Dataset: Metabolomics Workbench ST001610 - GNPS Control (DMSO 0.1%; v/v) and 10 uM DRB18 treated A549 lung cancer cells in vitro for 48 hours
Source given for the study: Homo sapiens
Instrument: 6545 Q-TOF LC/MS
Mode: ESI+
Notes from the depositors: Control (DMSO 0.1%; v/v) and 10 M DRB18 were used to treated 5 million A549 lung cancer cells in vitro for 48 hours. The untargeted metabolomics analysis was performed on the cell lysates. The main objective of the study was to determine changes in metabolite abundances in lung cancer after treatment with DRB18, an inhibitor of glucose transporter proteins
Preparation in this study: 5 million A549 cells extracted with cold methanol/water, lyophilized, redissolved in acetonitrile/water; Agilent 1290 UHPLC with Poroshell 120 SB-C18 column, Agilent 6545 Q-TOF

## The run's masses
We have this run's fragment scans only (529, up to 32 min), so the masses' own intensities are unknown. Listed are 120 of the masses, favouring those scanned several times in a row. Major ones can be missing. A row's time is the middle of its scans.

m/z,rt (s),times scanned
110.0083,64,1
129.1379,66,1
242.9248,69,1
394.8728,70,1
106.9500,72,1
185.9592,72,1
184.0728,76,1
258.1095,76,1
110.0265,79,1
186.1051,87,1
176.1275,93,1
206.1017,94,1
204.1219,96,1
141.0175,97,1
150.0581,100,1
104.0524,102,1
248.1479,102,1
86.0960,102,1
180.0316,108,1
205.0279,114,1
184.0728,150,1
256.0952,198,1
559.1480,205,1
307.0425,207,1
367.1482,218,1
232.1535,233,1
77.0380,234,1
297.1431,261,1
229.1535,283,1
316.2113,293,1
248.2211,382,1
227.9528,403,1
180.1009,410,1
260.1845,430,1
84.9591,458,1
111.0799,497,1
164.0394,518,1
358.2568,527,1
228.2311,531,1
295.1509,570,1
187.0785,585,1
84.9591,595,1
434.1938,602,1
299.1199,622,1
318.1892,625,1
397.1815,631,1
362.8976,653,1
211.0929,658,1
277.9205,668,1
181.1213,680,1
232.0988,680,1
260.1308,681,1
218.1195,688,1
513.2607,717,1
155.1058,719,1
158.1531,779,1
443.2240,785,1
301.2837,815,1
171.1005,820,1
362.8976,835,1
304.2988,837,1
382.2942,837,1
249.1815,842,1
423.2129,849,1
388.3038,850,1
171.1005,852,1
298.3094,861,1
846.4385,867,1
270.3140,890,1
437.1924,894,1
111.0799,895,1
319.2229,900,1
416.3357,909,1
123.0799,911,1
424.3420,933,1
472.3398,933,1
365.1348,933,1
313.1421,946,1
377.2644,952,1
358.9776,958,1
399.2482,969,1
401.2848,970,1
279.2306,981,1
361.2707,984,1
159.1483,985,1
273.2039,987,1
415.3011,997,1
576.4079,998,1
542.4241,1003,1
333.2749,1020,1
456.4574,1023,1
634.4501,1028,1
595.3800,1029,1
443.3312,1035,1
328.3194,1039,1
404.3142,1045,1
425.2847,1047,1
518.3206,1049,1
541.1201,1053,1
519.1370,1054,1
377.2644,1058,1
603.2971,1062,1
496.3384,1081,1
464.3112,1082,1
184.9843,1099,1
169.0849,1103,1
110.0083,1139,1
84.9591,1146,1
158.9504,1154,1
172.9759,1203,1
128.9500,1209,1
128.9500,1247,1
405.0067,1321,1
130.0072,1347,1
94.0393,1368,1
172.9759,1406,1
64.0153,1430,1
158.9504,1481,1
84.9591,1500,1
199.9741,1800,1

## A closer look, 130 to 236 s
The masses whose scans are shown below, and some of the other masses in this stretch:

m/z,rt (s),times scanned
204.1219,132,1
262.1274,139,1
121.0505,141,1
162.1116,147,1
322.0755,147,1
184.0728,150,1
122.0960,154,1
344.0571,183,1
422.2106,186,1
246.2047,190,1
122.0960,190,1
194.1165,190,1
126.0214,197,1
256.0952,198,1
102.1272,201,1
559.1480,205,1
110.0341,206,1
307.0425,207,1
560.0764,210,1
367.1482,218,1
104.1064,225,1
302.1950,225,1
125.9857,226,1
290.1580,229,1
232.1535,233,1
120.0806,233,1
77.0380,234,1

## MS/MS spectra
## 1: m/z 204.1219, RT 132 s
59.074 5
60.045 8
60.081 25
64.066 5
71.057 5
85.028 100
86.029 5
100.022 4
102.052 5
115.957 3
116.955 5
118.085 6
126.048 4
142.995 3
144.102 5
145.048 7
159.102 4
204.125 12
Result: Composition C9H18NO4+; not identified further.
Peaks: 60.045 C2H6NO+; 60.081 C3H10N+; 85.028 C4H5O2+; 118.085 C5H12NO2+; 144.102 C7H14NO2+; 204.125 C9H18NO4+ (precursor)

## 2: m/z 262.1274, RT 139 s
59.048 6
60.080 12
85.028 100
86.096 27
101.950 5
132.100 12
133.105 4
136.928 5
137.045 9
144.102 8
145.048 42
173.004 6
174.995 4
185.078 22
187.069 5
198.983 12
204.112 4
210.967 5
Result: Fragments are those of a acylcarnitine. Mass fits CAR 4:1;O2, C11H19NO6, as [M+H]+.
Peaks: 59.048 C3H7O+; 60.080 C3H10N+; 85.028 C4H5O2+; 86.096 C5H12N+; 137.045 C4H9O5+; 144.102 C7H14NO2+; 145.048 C6H9O4+

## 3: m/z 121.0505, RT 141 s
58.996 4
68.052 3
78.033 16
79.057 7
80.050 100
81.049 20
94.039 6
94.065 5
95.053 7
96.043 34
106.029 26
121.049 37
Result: Composition C5H5N4+; not identified further. Some main peaks are unassigned, so the spectrum may be mixed.

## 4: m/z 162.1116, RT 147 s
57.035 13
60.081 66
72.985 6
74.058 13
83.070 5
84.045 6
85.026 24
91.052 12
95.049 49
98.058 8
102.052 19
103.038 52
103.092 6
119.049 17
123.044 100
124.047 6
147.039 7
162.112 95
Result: Composition C7H16NO3+; not identified further.

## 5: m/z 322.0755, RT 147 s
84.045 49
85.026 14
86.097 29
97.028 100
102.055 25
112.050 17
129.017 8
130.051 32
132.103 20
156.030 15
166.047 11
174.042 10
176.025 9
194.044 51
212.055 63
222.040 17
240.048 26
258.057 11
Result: Likely formula C11H15NO10 ([M+H]+, ion C11H16NO10+).
Peaks: 84.045 C4H6NO+; 86.097 C5H12N+; 97.028 C5H5O2+; 102.055 C4H8NO2+; 129.017 C5H5O4+; 130.051 C5H8NO3+; 156.030 C6H6NO4+; 194.044 C9H8NO4+; 212.055 C9H10NO5+; 222.040 C10H8NO5+; 240.048 C10H10NO6+
Ranked candidates for C11H15NO10 [M+H]+: O=C(O)CCC(NC(=O)CC(O)(CC(=O)O)C(=O)O)C(=O)O: 0.12; O=C(O)CCC(NC(=O)C(O)(CC(=O)O)CC(=O)O)C(=O)O: 0.09; NC(CCC(=O)O)C(=O)OC(CC(=O)O)(CC(=O)O)C(=O)O: 0.07; other: 0.72

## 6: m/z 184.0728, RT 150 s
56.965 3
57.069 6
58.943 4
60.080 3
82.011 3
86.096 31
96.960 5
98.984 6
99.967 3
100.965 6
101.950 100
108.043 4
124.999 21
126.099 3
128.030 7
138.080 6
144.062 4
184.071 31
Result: Ion formula probably C5H15NO4P+. Some main peaks are unassigned, so the spectrum may be mixed.

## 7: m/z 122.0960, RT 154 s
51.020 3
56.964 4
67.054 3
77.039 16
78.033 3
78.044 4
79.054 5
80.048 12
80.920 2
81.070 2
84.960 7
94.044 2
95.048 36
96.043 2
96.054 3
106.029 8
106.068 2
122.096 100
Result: Likely formula C8H11N ([M+H]+, ion C8H12N+).

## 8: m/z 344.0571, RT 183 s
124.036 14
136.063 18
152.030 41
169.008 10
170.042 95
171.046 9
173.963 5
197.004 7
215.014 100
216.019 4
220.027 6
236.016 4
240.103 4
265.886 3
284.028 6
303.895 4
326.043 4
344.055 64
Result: Likely formula C11H15NO10 ([M+Na]+, ion C11H15NNaO10+). Likely class: Carboxylic acids and derivatives.
Peaks: 124.036 C4H7NNaO2+; 170.042 C5H9NNaO4+; 197.004 C6H6NaO6+; 215.014 C6H8NaO7+; 236.016 C8H7NNaO6+; 344.055 C11H15NNaO10+ (precursor)
Ranked candidates for C11H15NO10 [M+Na]+: O=C(O)CCC(NC(=O)CC(O)(CC(=O)O)C(=O)O)C(=O)O: 0.16; O=C(O)CCC(NC(=O)C(O)(CC(=O)O)CC(=O)O)C(=O)O: 0.05; NC(CCC(=O)OC(CC(=O)O)(CC(=O)O)C(=O)O)C(=O)O: 0.05; NC(CCC(=O)O)C(=O)OC(CC(=O)O)(CC(=O)O)C(=O)O: 0.04; other: 0.70

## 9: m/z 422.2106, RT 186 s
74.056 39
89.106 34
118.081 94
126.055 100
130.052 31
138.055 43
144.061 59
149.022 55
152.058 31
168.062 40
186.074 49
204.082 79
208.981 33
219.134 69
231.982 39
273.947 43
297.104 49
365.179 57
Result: Precursor loses C8H13NO5 to 219.134. Low-mass fragments fit 89.106 C4H13N2+. Formula: undetermined. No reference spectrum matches.

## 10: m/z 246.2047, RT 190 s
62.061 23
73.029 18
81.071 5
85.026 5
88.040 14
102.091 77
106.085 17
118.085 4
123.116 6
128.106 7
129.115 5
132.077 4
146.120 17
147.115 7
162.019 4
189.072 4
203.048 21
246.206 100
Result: Likely formula C13H27NO3 ([M+H]+, ion C13H28NO3+). A better scan would help confirm this.
Peaks: 62.061 C2H8NO+; 73.029 C3H5O2+; 81.071 C6H9+; 88.040 C3H6NO2+; 102.091 C5H12NO+; 106.085 C4H12NO2+; 118.085 C5H12NO2+; 123.116 C9H15+; 128.106 C7H14NO+; 246.206 C13H28NO3+ (precursor)

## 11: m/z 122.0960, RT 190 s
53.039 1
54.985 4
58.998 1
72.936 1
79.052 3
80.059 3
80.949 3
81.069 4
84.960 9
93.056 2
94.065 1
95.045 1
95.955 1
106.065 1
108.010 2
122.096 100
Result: Composition C8H12N+; not identified further.

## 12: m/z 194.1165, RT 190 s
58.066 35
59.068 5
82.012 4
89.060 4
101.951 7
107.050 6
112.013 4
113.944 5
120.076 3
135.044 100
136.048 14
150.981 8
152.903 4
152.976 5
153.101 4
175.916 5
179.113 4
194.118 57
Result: Ion formula probably C11H16NO2+. A better scan would help confirm this.
Peaks: 58.066 C3H8N+; 107.050 C7H7O+; 135.044 C8H7O2+; 194.118 C11H16NO2+ (precursor)
Ranked candidates for C11H15NO2 [M+H]+: Butyl 4-aminobenzoate, CCCCOC(=O)c1ccc(N)cc1: 0.10; other: 0.90

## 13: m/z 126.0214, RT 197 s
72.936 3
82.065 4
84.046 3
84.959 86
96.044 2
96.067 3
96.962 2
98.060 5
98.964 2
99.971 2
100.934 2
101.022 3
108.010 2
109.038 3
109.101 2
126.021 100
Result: Ion formula probably C2H8NO3S+. The call may need more than this one scan.

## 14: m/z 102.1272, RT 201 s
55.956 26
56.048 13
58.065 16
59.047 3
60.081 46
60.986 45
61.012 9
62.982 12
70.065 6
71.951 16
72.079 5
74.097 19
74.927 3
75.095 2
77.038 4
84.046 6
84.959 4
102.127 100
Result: Composition C6H16N+; not identified further.

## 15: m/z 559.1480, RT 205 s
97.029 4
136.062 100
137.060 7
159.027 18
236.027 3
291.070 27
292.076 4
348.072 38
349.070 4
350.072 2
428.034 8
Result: Composition C20H24N8NaO10+; not identified further.
Peaks: 136.062 C5H6N5+; 137.060 C8H9O2+

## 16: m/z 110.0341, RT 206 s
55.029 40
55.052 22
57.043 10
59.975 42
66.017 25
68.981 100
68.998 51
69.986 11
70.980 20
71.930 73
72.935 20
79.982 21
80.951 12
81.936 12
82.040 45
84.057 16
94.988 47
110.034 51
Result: Ion formula probably C4H4N3O+. May be an in-source fragment. Some main peaks are unassigned, so the spectrum may be mixed.

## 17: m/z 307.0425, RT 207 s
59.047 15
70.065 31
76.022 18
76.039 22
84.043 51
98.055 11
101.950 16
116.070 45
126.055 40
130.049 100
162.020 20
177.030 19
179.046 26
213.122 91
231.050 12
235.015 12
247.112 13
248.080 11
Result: Low-mass fragments fit 130.049 C5H8NO3+, 116.070 C5H10NO2+, 76.039 C2H6NO2+, 70.065 C4H8N+. Possible markers: 70.065 (proline immonium). Formula: undetermined. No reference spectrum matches.

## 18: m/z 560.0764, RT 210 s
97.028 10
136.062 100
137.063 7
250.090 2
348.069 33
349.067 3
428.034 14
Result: [M+H]+ of C15H23N5O14P2: Adenosine 5'-diphosphoribose, Nc1ncnc2c1ncn2C1OC(COP(=O)(O)OP(=O)(O)OCC(O)C(O)C(O)C=O)C(O)C1O, or an isomer much like it.
Peaks: 97.028 C5H5O2+
Ranked candidates for C15H23N5O14P2 [M+H]+: Adenosine 5'-diphosphoribose, Nc1ncnc2c1ncn2C1OC(COP(=O)(O)OP(=O)(O)OCC2OC(O)C(O)C2O)C(O)C1O: 0.13; other: 0.87

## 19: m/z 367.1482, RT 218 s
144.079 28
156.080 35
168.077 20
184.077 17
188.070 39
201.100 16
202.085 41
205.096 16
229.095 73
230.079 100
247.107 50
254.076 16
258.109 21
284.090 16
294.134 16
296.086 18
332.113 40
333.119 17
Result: Likely 1-beta-D-Glucopyranosyl-L-tryptophan, NC(Cc1cn(C2OC(CO)C(O)C(O)C2O)c2ccccc12)C(=O)O or a close isomer (C17H22N2O7, [M+H]+).
Peaks: 156.080 C11H10N+; 188.070 C11H10NO2+; 202.085 C12H12NO2+; 205.096 C11H13N2O2+; 229.095 C13H13N2O2+; 230.079 C13H12NO3+; 247.107 C13H15N2O3+; 284.090 C16H14NO4+; 294.134 C15H20NO5+; 332.113 C17H18NO6+

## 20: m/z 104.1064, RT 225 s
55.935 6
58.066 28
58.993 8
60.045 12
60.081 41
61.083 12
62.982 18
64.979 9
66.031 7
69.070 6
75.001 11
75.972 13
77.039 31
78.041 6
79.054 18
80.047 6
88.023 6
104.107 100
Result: Ion formula probably C5H14NO+.

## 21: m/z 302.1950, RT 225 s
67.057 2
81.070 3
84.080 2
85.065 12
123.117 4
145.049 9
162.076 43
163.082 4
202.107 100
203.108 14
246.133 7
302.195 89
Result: Likely CC1(C)CC(O)CC(C)(C)N1CCOC(=O)CCC(=O)O (C15H27NO5, [M+H]+).
Peaks: 85.065 C5H9O+; 123.117 C9H15+; 145.049 C6H9O4+ (*CCOC(=O)CCC(=O)O); 162.076 C6H12NO4+; 202.107 C9H16NO4+; 246.133 C11H20NO5+; 302.195 C15H28NO5+ (precursor)
Ranked candidates for C15H27NO5 [M+H]+: CC1(C)CC(O)CC(C)(C)N1CCOC(=O)CCC(=O)O: 0.72; other: 0.28

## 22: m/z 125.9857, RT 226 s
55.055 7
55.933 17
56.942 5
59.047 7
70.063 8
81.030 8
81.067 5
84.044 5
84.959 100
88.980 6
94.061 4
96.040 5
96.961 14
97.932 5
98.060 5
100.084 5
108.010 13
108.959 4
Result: Reads as inorganic or metal-containing ion. A better scan would help confirm this.

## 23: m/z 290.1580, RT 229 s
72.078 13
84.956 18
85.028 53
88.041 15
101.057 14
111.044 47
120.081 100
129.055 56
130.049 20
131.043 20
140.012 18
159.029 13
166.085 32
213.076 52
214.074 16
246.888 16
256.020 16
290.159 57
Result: Low-mass fragments fit 130.049 C5H8NO3+, 120.081 C8H10N+. Possible markers: 120.081 (phenylalanine immonium). Candidate ion formulas, none certain: C13H24NO6+ 0.46. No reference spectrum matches.

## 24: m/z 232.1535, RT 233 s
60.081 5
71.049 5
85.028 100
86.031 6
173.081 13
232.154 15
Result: C11H21NO4, seen as [M+H]+: CAR 4:0.
Peaks: 60.081 C3H10N+; 71.049 C4H7O+; 85.028 C4H5O2+; 173.081 C8H13O4+; 232.154 C11H22NO4+ (precursor)

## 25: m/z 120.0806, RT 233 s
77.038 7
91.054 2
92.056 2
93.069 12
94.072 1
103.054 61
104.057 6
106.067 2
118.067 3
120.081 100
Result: Composition C8H10N+; not identified further.
Peaks: 77.038 C6H5+; 93.069 C7H9+; 103.054 C8H7+; 120.081 C8H10N+ (precursor)

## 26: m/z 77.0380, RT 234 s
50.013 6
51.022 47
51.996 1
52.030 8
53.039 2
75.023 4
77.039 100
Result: Ion formula probably C6H5+.
Peaks: 51.022 C4H3+; 77.039 C6H5+ (precursor)
Ranked candidates for C6H6O [M+H-H2O]+: Phenol, Oc1ccccc1: 0.38; other: 0.62

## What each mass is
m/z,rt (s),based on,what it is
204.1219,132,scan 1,C9H18NO4+
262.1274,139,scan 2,"CAR 4:1;O2, C11H19NO6 [M+H]+"
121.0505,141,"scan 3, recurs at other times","probably C5H5N4+ (the spectrum may be mixed) (perhaps background, or a peak's tail)"
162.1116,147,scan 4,probably C7H16NO3+
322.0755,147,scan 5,probably C11H15NO10 [M+H]+
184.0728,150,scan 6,tentatively C5H15NO4P+ (the spectrum may be mixed)
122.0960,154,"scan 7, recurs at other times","probably C8H11N [M+H]+ (perhaps background, or a peak's tail)"
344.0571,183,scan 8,probably C11H15NO10 [M+Na]+
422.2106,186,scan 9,unknown
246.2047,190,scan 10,probably C13H27NO3 [M+H]+
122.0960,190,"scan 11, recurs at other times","probably C8H12N+ (perhaps background, or a peak's tail)"
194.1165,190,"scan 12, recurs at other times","tentatively C11H16NO2+ (perhaps background, or a peak's tail)"
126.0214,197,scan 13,tentatively C2H8NO3S+
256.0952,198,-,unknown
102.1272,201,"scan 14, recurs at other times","probably C6H16N+ (perhaps background, or a peak's tail)"
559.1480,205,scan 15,C20H24N8NaO10+
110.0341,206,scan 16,tentatively C4H4N3O+ (the spectrum may be mixed)
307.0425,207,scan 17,unknown
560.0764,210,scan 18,"Adenosine 5'-diphosphoribose or an isomer, C15H23N5O14P2 [M+H]+"
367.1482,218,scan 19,"likely 1-beta-D-Glucopyranosyl-L-tryptophan or an isomer, C17H22N2O7 [M+H]+"
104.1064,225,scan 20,tentatively C5H14NO+
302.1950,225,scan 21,"likely CC1(C)CC(O)CC(C)(C)N1CCOC(=O)CCC(=O)O, C15H27NO5 [M+H]+, usually a lab contaminant"
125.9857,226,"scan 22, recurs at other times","probably an inorganic or metal-containing ion (perhaps background, or a peak's tail)"
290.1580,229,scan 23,unknown
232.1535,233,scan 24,"putatively CAR 4:0, C11H21NO4 [M+H]+"
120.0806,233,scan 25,C8H10N+
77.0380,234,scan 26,tentatively C6H5+